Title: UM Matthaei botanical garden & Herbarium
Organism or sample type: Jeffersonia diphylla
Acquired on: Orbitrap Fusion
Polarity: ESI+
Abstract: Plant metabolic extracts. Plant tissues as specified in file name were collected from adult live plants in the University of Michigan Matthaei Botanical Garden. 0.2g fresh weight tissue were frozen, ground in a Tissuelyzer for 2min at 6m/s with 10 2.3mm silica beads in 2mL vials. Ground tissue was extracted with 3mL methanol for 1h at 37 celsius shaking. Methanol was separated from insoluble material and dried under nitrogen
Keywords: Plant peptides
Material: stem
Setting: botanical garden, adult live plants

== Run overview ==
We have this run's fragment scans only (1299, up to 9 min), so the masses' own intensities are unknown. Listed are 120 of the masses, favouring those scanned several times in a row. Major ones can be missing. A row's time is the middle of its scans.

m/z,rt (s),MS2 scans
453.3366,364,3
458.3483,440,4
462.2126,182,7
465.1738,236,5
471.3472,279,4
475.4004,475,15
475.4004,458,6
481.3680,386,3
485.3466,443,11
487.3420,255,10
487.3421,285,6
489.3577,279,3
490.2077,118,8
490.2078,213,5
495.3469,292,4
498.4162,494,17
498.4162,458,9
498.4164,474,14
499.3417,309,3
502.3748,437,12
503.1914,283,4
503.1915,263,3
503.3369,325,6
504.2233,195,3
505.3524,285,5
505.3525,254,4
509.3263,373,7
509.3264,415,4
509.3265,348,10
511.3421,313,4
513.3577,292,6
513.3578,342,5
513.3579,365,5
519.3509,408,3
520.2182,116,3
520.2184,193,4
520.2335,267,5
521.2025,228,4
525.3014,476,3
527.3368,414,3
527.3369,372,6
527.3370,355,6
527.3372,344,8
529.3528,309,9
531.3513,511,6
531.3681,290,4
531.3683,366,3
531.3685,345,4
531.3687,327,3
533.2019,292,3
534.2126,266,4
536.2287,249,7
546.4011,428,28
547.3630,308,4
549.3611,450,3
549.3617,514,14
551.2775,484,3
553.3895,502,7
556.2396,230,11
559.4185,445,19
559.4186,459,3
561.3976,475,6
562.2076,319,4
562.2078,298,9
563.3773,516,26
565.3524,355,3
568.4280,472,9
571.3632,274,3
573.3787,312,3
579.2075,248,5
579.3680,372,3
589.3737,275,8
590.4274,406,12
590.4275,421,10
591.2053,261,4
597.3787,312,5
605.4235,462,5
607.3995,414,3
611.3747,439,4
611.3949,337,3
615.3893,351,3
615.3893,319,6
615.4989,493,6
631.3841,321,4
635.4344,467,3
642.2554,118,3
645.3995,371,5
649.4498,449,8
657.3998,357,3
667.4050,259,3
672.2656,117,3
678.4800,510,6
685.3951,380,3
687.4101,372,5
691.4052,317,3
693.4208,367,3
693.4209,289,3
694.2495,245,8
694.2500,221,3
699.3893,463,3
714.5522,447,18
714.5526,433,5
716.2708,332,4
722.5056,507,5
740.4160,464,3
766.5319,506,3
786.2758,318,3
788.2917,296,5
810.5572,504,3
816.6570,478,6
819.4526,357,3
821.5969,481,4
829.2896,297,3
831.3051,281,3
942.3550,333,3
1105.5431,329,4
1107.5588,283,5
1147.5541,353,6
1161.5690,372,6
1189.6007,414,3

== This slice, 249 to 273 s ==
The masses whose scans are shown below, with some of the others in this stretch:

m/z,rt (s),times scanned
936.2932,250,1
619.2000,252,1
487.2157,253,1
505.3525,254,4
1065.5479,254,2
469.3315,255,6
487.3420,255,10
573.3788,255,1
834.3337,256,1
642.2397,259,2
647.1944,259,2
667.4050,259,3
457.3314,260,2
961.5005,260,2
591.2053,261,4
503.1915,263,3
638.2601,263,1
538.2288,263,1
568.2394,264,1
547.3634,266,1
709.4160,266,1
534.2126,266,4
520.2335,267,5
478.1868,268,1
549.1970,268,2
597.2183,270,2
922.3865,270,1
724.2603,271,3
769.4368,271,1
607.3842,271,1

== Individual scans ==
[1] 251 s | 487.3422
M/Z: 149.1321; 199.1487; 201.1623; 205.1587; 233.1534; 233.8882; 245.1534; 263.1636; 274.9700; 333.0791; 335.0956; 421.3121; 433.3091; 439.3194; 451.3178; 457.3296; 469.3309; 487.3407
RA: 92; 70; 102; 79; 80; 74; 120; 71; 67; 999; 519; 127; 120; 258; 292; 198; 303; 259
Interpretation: Composition C30H47O5+; not identified further.

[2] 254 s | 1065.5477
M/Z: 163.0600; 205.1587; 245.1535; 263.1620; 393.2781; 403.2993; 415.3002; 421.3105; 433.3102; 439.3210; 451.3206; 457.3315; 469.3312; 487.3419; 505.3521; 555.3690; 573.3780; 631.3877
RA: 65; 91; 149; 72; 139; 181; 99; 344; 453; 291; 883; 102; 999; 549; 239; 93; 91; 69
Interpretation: Ion C51H85O23+, likely [M+H]+ of C51H84O23; structure open. Likely class: Prenol lipids.
Assigned peaks: 163.0600: C6H11O5+ | 205.1587: C14H21O+ | 245.1535: C16H21O2+ | 393.2781: C27H37O2+ | 403.2993: C29H39O+ | 415.3002: C30H39O+ | 421.3105: C29H41O2+ | 433.3102: C30H41O2+ | 439.3210: C29H43O3+ | 451.3206: C30H43O3+ | 457.3315: C29H45O4+ | 469.3312: C30H45O4+ | 487.3419: C30H47O5+ | 505.3521: C30H49O6+

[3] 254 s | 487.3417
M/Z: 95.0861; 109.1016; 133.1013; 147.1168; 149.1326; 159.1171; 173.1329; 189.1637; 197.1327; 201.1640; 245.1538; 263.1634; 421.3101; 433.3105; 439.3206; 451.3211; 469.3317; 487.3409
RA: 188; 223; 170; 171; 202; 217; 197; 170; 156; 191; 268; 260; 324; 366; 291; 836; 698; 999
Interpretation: Composition C30H47O5+; not identified further.
Assigned peaks: 95.0861: C7H11+ | 109.1016: C8H13+ | 133.1013: C10H13+ | 147.1168: C11H15+ | 197.1327: C15H17+ | 201.1640: C15H21+ | 245.1538: C16H21O2+ | 263.1634: C16H23O3+ | 421.3101: C29H41O2+ | 433.3105: C30H41O2+ loss of 3 H2O | 439.3206: C29H43O3+ loss of CH4O2 | 451.3211: C30H43O3+ loss of 2 H2O | 469.3317: C30H45O4+ loss of H2O | 487.3409: precursor

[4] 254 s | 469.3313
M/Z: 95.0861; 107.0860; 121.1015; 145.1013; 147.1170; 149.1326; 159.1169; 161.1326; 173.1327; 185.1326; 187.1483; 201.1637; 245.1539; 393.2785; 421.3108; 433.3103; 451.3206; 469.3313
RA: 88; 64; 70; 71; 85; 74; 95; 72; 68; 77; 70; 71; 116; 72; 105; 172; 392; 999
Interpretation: Composition C30H45O4+; not identified further.
Assigned peaks: 95.0861: C7H11+ | 107.0860: C8H11+ | 121.1015: C9H13+ | 145.1013: C11H13+ | 147.1170: C11H15+ | 161.1326: C12H17+ | 185.1326: C14H17+ | 187.1483: C14H19+ | 201.1637: C15H21+ | 245.1539: C16H21O2+ | 393.2785: C27H37O2+ loss of C3H8O2 | 421.3108: C29H41O2+ loss of CH4O2 | 433.3103: C30H41O2+ loss of 2 H2O | 451.3206: C30H43O3+ loss of H2O | 469.3313: precursor

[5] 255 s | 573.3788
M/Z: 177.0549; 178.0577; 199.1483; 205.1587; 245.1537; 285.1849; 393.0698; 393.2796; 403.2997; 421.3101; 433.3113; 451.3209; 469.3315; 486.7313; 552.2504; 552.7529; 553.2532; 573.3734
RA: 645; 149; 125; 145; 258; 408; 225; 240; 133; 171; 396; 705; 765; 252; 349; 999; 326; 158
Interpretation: Best ion formula, uncertain: C34H53O7+.
Assigned peaks: 177.0549: C10H9O3+ | 199.1483: C15H19+ | 205.1587: C14H21O+ | 245.1537: C16H21O2+ | 285.1849: C19H25O2+ | 393.2796: C27H37O2+ | 421.3101: C29H41O2+ | 451.3209: C30H43O3+ | 469.3315: C30H45O4+ | 573.3734: precursor

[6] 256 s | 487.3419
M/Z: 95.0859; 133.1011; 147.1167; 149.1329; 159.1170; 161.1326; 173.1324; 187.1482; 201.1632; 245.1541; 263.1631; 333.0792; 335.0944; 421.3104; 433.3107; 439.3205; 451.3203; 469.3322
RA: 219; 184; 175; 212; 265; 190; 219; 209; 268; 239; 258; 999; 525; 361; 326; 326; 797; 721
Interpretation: Composition C30H47O5+; not identified further.
Assigned peaks: 95.0859: C7H11+ | 133.1011: C10H13+ | 147.1167: C11H15+ | 161.1326: C12H17+ | 187.1482: C14H19+ | 201.1632: C15H21+ | 245.1541: C16H21O2+ | 263.1631: C16H23O3+ | 421.3104: C29H41O2+ | 433.3107: C30H41O2+ loss of 3 H2O | 439.3205: C29H43O3+ loss of CH4O2 | 451.3203: C30H43O3+ loss of 2 H2O | 469.3322: C30H45O4+ loss of H2O

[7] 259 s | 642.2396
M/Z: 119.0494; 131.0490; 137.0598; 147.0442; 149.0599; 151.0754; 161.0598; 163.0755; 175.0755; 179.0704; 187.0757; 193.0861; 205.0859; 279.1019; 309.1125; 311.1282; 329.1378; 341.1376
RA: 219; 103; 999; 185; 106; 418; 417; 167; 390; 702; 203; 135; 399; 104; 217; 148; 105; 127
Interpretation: Ion C29H40NO15+, likely [M+NH4]+ of C29H36O15; structure open.
Assigned peaks: 119.0494: C8H7O+ | 131.0490: C9H7O+ | 137.0598: C8H9O2+ | 147.0442: C9H7O2+ | 149.0599: C9H9O2+ | 151.0754: C9H11O2+ | 161.0598: C10H9O2+ | 163.0755: C10H11O2+ | 175.0755: C11H11O2+ | 179.0704: C10H11O3+ | 187.0757: C12H11O2+ | 193.0861: C11H13O3+ | 205.0859: C12H13O3+ | 279.1019: C18H15O3+ | 309.1125: C19H17O4+ | 311.1282: C19H19O4+ | 329.1378: C19H21O5+ | 341.1376: C20H21O5+
Ranked candidates for C29H36O15 [M+NH4]+: 11% COc1cc(C(OC2OC(COC(=O)CC(=O)O)C(O)C(O)C2O)C(CO)Oc2ccc(C=CCO)cc2OC)ccc1O (in silico) | 89% other

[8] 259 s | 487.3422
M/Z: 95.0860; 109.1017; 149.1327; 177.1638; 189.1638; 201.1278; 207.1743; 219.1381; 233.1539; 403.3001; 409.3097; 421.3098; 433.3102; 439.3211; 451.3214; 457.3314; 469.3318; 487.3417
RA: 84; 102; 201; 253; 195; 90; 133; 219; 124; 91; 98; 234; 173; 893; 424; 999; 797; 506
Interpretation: Composition C30H47O5+; not identified further.
Assigned peaks: 95.0860: C7H11+ | 109.1017: C8H13+ | 177.1638: C13H21+ | 201.1278: C14H17O+ | 207.1743: C14H23O+ | 219.1381: C14H19O2+ | 233.1539: C15H21O2+ | 403.3001: C29H39O+ | 409.3097: C28H41O2+ loss of C2H6O3 | 421.3098: C29H41O2+ | 433.3102: C30H41O2+ loss of 3 H2O | 439.3211: C29H43O3+ loss of CH4O2 | 451.3214: C30H43O3+ loss of 2 H2O | 457.3314: C29H45O4+ loss of CH2O | 469.3318: C30H45O4+ loss of H2O | 487.3417: precursor

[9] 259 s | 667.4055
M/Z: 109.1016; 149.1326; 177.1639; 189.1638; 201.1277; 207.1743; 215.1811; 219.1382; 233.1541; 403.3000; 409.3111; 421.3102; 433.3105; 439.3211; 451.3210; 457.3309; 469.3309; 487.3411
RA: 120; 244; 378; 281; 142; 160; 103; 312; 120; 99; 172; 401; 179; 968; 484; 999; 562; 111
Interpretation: Composition C36H59O11+; not identified further. Likely class: Prenol lipids.
Assigned peaks: 109.1016: C8H13+ | 177.1639: C13H21+ | 201.1277: C14H17O+ | 207.1743: C14H23O+ | 219.1382: C14H19O2+ | 233.1541: C15H21O2+ | 409.3111: C28H41O2+ | 439.3211: C29H43O3+ | 457.3309: C29H45O4+ | 469.3309: C30H45O4+ | 487.3411: C30H47O5+

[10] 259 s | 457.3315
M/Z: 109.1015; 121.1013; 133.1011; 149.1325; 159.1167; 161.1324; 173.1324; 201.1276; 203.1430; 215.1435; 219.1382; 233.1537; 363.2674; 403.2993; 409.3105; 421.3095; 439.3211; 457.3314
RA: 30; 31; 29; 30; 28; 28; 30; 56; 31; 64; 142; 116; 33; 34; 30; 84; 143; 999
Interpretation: Composition C29H45O4+; not identified further.
Assigned peaks: 109.1015: C8H13+ | 121.1013: C9H13+ | 133.1011: C10H13+ | 161.1324: C12H17+ | 201.1276: C14H17O+ | 203.1430: C14H19O+ | 215.1435: C15H19O+ | 219.1382: C14H19O2+ | 233.1537: C15H21O2+ | 363.2674: C26H35O+ | 403.2993: C29H39O+ loss of 3 H2O | 409.3105: C28H41O2+ loss of CH4O2 | 421.3095: C29H41O2+ loss of 2 H2O | 439.3211: C29H43O3+ loss of H2O | 457.3314: precursor

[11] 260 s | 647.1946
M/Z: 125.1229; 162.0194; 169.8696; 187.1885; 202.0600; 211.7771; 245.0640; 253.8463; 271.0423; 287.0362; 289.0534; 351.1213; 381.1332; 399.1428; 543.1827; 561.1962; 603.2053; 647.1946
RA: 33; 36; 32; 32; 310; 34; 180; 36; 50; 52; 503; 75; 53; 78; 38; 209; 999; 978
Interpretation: Comes out with scan 7, and together they fit one molecule, C29H36O15, as [M+NH4]+ there and [M+Na]+ here. The ion is then C29H36NaO15+.
Assigned peaks: 202.0600: C10H11NaO3+• | 245.0640: C8H14NaO7+ | 271.0423: C9H12NaO8+ | 287.0362: C9H12NaO9+ | 289.0534: C9H14NaO9+ | 603.2053: C28H36NaO13+ loss of CO2 | 647.1946: precursor
Ranked candidates for C29H36O15 [M+Na]+: 17% COc1cc(C(OC2OC(COC(=O)CC(=O)O)C(O)C(O)C2O)C(CO)Oc2ccc(C=CCO)cc2OC)ccc1O (in silico) | 83% other

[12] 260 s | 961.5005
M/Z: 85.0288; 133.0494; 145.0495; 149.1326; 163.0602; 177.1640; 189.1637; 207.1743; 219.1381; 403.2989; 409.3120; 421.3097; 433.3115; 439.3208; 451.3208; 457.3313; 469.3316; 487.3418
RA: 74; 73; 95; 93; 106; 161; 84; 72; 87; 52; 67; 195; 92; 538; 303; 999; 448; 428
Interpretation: Ion C47H77O20+, likely [M+H]+ of C47H76O20; structure open.
Assigned peaks: 85.0288: C4H5O2+ | 133.0494: C5H9O4+ | 145.0495: C6H9O4+ | 163.0602: C6H11O5+ | 177.1640: C13H21+ | 207.1743: C14H23O+ | 219.1381: C14H19O2+ | 403.2989: C29H39O+ | 409.3120: C28H41O2+ | 421.3097: C29H41O2+ | 433.3115: C30H41O2+ | 439.3208: C29H43O3+ | 451.3208: C30H43O3+ | 457.3313: C29H45O4+ | 469.3316: C30H45O4+ | 487.3418: C30H47O5+

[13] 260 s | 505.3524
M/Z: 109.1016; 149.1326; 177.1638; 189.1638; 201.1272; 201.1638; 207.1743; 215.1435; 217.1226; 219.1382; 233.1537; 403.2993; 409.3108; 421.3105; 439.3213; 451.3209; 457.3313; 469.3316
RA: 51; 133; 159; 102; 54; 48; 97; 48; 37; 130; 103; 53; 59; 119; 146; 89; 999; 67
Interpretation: Composition C30H49O6+; not identified further.
Assigned peaks: 109.1016: C8H13+ | 177.1638: C13H21+ | 201.1272: C14H17O+ | 201.1638: C15H21+ | 207.1743: C14H23O+ | 215.1435: C15H19O+ | 219.1382: C14H19O2+ | 233.1537: C15H21O2+ | 403.2993: C29H39O+ | 409.3108: C28H41O2+ | 421.3105: C29H41O2+ | 439.3213: C29H43O3+ | 451.3209: C30H43O3+ loss of 3 H2O | 457.3313: C29H45O4+ loss of CH4O2 | 469.3316: C30H45O4+ loss of 2 H2O

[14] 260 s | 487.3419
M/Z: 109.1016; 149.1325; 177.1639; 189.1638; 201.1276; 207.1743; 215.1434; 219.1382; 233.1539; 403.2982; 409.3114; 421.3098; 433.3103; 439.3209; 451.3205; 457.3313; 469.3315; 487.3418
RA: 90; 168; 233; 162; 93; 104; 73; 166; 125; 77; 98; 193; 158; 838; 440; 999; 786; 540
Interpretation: Composition C30H47O5+; not identified further.
Assigned peaks: 109.1016: C8H13+ | 177.1639: C13H21+ | 201.1276: C14H17O+ | 207.1743: C14H23O+ | 215.1434: C15H19O+ | 219.1382: C14H19O2+ | 233.1539: C15H21O2+ | 403.2982: C29H39O+ | 409.3114: C28H41O2+ loss of C2H6O3 | 421.3098: C29H41O2+ | 433.3103: C30H41O2+ loss of 3 H2O | 439.3209: C29H43O3+ loss of CH4O2 | 451.3205: C30H43O3+ loss of 2 H2O | 457.3313: C29H45O4+ loss of CH2O | 469.3315: C30H45O4+ loss of H2O | 487.3418: precursor

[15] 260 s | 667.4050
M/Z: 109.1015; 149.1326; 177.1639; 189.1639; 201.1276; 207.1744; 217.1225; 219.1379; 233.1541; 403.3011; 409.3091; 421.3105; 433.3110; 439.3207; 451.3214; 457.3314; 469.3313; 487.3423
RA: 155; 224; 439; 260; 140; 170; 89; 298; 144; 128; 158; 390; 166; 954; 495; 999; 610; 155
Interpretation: Composition C36H59O11+; not identified further. Likely class: Prenol lipids.
Assigned peaks: 109.1015: C8H13+ | 177.1639: C13H21+ | 201.1276: C14H17O+ | 207.1744: C14H23O+ | 217.1225: C14H17O2+ | 219.1379: C14H19O2+ | 233.1541: C15H21O2+ | 409.3091: C28H41O2+ | 439.3207: C29H43O3+ | 457.3314: C29H45O4+ | 469.3313: C30H45O4+ | 487.3423: C30H47O5+

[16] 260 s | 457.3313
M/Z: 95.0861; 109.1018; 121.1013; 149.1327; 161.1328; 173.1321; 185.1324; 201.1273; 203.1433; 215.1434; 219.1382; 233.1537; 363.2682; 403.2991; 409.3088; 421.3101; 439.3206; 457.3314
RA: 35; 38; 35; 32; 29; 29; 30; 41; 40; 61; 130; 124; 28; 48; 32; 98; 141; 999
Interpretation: Composition C29H45O4+; not identified further.
Assigned peaks: 95.0861: C7H11+ | 109.1018: C8H13+ | 121.1013: C9H13+ | 161.1328: C12H17+ | 185.1324: C14H17+ | 201.1273: C14H17O+ | 203.1433: C14H19O+ | 215.1434: C15H19O+ | 219.1382: C14H19O2+ | 233.1537: C15H21O2+ | 363.2682: C26H35O+ | 403.2991: C29H39O+ loss of 3 H2O | 409.3088: C28H41O2+ loss of CH4O2 | 421.3101: C29H41O2+ loss of 2 H2O | 439.3206: C29H43O3+ loss of H2O | 457.3314: precursor

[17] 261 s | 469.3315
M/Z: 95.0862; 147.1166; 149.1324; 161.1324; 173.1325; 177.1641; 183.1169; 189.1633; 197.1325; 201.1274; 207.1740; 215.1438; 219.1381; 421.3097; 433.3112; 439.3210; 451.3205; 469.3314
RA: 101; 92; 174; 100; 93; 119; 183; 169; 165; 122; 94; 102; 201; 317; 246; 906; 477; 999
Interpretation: Composition C30H45O4+; not identified further.
Assigned peaks: 95.0862: C7H11+ | 147.1166: C11H15+ | 161.1324: C12H17+ | 177.1641: C13H21+ | 183.1169: C14H15+ | 197.1325: C15H17+ | 201.1274: C14H17O+ | 207.1740: C14H23O+ | 215.1438: C15H19O+ | 219.1381: C14H19O2+ | 421.3097: C29H41O2+ loss of CH4O2 | 433.3112: C30H41O2+ loss of 2 H2O | 439.3210: C29H43O3+ loss of CH2O | 451.3205: C30H43O3+ loss of H2O | 469.3314: precursor

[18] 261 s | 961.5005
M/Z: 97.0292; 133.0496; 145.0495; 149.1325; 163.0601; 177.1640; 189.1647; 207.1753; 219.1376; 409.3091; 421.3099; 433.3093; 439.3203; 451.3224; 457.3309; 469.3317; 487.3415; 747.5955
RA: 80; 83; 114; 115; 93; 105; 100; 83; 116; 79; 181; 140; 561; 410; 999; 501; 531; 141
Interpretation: Ion C47H77O20+, likely [M+H]+ of C47H76O20; structure open.
Assigned peaks: 97.0292: C5H5O2+ | 133.0496: C5H9O4+ | 145.0495: C6H9O4+ | 163.0601: C6H11O5+ | 177.1640: C13H21+ | 207.1753: C14H23O+ | 219.1376: C14H19O2+ | 409.3091: C28H41O2+ | 421.3099: C29H41O2+ | 433.3093: C30H41O2+ | 439.3203: C29H43O3+ | 451.3224: C30H43O3+ | 457.3309: C29H45O4+ | 469.3317: C30H45O4+ | 487.3415: C30H47O5+

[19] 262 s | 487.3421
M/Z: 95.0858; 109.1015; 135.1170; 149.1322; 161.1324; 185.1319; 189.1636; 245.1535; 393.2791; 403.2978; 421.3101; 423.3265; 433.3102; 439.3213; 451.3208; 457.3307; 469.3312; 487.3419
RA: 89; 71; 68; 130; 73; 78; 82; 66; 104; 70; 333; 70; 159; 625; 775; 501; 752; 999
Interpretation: Composition C30H47O5+; not identified further.
Assigned peaks: 95.0858: C7H11+ | 109.1015: C8H13+ | 135.1170: C10H15+ | 161.1324: C12H17+ | 185.1319: C14H17+ | 245.1535: C16H21O2+ | 393.2791: C27H37O2+ | 421.3101: C29H41O2+ | 423.3265: C29H43O2+ loss of CH2O2 + H2O | 433.3102: C30H41O2+ loss of 3 H2O | 439.3213: C29H43O3+ loss of CH4O2 | 451.3208: C30H43O3+ loss of 2 H2O | 457.3307: C29H45O4+ loss of CH2O | 469.3312: C30H45O4+ loss of H2O | 487.3419: precursor

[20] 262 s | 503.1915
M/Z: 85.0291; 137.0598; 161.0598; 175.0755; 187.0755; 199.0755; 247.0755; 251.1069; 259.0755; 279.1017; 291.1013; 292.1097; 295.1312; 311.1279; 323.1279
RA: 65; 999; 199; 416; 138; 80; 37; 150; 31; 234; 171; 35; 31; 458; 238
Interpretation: Composition C26H31O10+; not identified further.
Assigned peaks: 85.0291: C4H5O2+ | 137.0598: C8H9O2+ | 161.0598: C10H9O2+ | 175.0755: C11H11O2+ | 187.0755: C12H11O2+ | 199.0755: C13H11O2+ | 251.1069: C17H15O2+ | 279.1017: C18H15O3+ | 291.1013: C19H15O3+ | 311.1279: C19H19O4+ | 323.1279: C20H19O4+

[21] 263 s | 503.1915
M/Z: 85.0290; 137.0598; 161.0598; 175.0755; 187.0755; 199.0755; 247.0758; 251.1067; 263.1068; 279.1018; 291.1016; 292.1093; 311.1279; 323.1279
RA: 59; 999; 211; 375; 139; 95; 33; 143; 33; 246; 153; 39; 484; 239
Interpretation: Composition C26H31O10+; not identified further.
Assigned peaks: 85.0290: C4H5O2+ | 137.0598: C8H9O2+ | 161.0598: C10H9O2+ | 175.0755: C11H11O2+ | 187.0755: C12H11O2+ | 199.0755: C13H11O2+ | 251.1067: C17H15O2+ | 279.1018: C18H15O3+ | 291.1016: C19H15O3+ | 311.1279: C19H19O4+ | 323.1279: C20H19O4+

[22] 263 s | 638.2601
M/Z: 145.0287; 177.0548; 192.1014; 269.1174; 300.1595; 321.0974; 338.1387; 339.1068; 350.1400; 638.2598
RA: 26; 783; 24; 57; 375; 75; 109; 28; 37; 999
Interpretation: Ion C34H40NO11+, likely [M+H]+ of C34H39NO11; structure open.
Assigned peaks: 177.0548: C10H9O3+ | 269.1174: C17H17O3+ | 300.1595: C18H22NO3+ | 321.0974: C16H17O7+ | 338.1387: C20H20NO4+ | 350.1400: C21H20NO4+ | 638.2598: precursor

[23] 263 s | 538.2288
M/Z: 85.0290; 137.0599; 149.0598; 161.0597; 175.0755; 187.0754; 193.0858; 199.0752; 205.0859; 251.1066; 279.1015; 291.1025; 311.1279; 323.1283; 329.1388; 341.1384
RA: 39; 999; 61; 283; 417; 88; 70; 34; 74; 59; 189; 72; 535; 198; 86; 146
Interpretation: Tentative: Dehydrodiconiferyl alcohol 4-O-beta-D-glucopyranoside (C26H32O11, [M+NH4]+), COc1cc(C2Oc3c(OC)cc(C=CCO)cc3C2CO)ccc1OC1OC(CO)C(O)C(O)C1O, or a close isomer. (Phenylpropanoids and polyketides > 2-arylbenzofuran flavonoids).
Assigned peaks: 85.0290: C4H5O2+ | 137.0599: C8H9O2+ | 149.0598: C9H9O2+ | 161.0597: C10H9O2+ | 175.0755: C11H11O2+ | 187.0754: C12H11O2+ | 193.0858: C11H13O3+ | 199.0752: C13H11O2+ | 205.0859: C12H13O3+ | 251.1066: C17H15O2+ | 279.1015: C18H15O3+ | 291.1025: C19H15O3+ | 311.1279: C19H19O4+ | 329.1388: C19H21O5+ | 341.1384: C20H21O5+

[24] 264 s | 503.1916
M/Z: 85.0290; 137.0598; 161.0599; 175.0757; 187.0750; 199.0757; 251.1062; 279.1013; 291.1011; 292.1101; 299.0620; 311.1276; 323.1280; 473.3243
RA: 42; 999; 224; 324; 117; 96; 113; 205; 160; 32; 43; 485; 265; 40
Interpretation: Comes out with scan 23, and together they fit one molecule, C26H32O11, as [M+NH4]+ there and [M+H-H2O]+ here. That would make the ion C26H31O10+.
Assigned peaks: 85.0290: C4H5O2+ | 137.0598: C8H9O2+ | 161.0599: C10H9O2+ | 175.0757: C11H11O2+ | 187.0750: C12H11O2+ | 199.0757: C13H11O2+ | 251.1062: C17H15O2+ | 279.1013: C18H15O3+ | 291.1011: C19H15O3+ | 311.1276: C19H19O4+ | 323.1280: C20H19O4+

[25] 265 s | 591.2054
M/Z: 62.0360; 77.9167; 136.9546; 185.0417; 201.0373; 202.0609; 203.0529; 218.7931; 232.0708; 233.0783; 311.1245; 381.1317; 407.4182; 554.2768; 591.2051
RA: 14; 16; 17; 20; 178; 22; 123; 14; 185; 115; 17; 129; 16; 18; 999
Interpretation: Ion C27H36NaO13+, likely [M+Na]+ of C27H36O13; structure open.
Assigned peaks: 185.0417: C6H10NaO5+ | 201.0373: C6H10NaO6+ | 202.0609: C10H11NaO3+• | 203.0529: C6H12NaO6+ | 232.0708: C11H13NaO4+• | 233.0783: C11H14NaO4+ | 311.1245: C17H20NaO4+ | 381.1317: C20H22NaO6+ | 591.2051: precursor
Ranked candidates for C27H36O13 [M+Na]+: 46% Guaiacylglycerol beta-sinapyl ether 7-O-glucoside, COc1cc(C(OC2OC(CO)C(O)C(O)C2O)C(CO)Oc2c(OC)cc(C=CCO)cc2OC)ccc1O | 13% COc1cc(C=CCO)ccc1OC(CO)C(OC1OC(CO)C(O)C(O)C1O)c1cc(OC)c(O)c(OC)c1 | 6% Citrusin B, COc1cc(C(O)C(CO)Oc2c(OC)cc(C=CCO)cc2OC)ccc1OC1OC(CO)C(O)C(O)C1O | 35% other

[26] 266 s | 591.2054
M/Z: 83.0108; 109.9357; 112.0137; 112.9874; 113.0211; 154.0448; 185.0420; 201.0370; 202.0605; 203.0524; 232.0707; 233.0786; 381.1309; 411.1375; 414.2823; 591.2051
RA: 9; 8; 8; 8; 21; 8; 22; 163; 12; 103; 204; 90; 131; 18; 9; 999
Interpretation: Ion C27H36NaO13+, likely [M+Na]+ of C27H36O13; structure open.
Assigned peaks: 83.0108: C2H4NaO2+ | 113.0211: C3H6NaO3+ | 185.0420: C6H10NaO5+ | 201.0370: C6H10NaO6+ | 203.0524: C6H12NaO6+ | 232.0707: C11H13NaO4+• | 233.0786: C11H14NaO4+ | 381.1309: C20H22NaO6+ | 591.2051: precursor
Ranked candidates for C27H36O13 [M+Na]+: 46% Guaiacylglycerol beta-sinapyl ether 7-O-glucoside, COc1cc(C(OC2OC(CO)C(O)C(O)C2O)C(CO)Oc2c(OC)cc(C=CCO)cc2OC)ccc1O | 13% COc1cc(C=CCO)ccc1OC(CO)C(OC1OC(CO)C(O)C(O)C1O)c1cc(OC)c(O)c(OC)c1 | 6% Citrusin B, COc1cc(C(O)C(CO)Oc2c(OC)cc(C=CCO)cc2OC)ccc1OC1OC(CO)C(O)C(O)C1O | 35% other

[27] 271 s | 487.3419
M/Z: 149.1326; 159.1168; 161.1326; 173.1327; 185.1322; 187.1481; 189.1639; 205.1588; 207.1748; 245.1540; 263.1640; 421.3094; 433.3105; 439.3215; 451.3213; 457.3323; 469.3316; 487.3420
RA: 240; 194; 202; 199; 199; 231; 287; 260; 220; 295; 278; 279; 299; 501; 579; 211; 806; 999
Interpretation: Composition C30H47O5+; not identified further.
Assigned peaks: 161.1326: C12H17+ | 185.1322: C14H17+ | 187.1481: C14H19+ | 205.1588: C14H21O+ | 207.1748: C14H23O+ | 245.1540: C16H21O2+ | 263.1640: C16H23O3+ | 421.3094: C29H41O2+ | 433.3105: C30H41O2+ loss of 3 H2O | 439.3215: C29H43O3+ loss of CH4O2 | 451.3213: C30H43O3+ loss of 2 H2O | 457.3323: C29H45O4+ loss of CH2O | 469.3316: C30H45O4+ loss of H2O | 487.3420: precursor

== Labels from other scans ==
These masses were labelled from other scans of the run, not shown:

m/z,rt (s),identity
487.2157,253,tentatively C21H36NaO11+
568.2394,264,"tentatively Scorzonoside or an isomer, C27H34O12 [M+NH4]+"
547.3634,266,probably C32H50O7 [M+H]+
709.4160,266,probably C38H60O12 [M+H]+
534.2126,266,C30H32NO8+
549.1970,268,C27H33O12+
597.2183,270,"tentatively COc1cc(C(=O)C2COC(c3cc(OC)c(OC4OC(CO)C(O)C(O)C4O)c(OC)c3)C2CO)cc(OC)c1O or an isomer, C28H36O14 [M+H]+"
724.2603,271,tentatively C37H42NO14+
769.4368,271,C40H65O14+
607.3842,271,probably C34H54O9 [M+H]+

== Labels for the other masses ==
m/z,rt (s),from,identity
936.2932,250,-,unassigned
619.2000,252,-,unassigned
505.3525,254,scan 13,C30H49O6+
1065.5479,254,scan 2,probably C51H84O23 [M+H]+
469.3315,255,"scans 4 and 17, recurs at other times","C30H45O4+ (perhaps background, or a peak's tail)"
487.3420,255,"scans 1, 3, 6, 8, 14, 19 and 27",probably C30H47O5+
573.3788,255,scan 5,tentatively C34H53O7+
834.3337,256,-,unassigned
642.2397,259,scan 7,probably C29H36O15 [M+NH4]+
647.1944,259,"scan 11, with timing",probably [M+Na]+ of the molecule that gives 642.2397 (C29H36O15)
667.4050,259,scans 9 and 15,C36H59O11+
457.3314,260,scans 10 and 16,C29H45O4+
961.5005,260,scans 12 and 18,probably C47H76O20 [M+H]+
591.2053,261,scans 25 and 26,probably C27H36O13 [M+Na]+
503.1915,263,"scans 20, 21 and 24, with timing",probably [M+H-H2O]+ of the molecule that gives 538.2288 (C26H32O11)
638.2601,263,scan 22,probably C34H39NO11 [M+H]+
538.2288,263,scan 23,"tentatively Dehydrodiconiferyl alcohol 4-O-beta-D-glucopyranoside or an isomer, C26H32O11 [M+NH4]+"
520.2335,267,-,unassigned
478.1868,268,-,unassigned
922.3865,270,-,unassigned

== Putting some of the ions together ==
- At 259 s, 2 masses probably come from one molecule, C29H36O15: 642.2397 [M+NH4]+ and 647.1944 [M+Na]+.
- At 263 s, 2 masses probably come from one molecule, tentatively Dehydrodiconiferyl alcohol 4-O-beta-D-glucopyranoside or an isomer (C26H32O11): 538.2288 [M+NH4]+ and 503.1915 [M+H-H2O]+.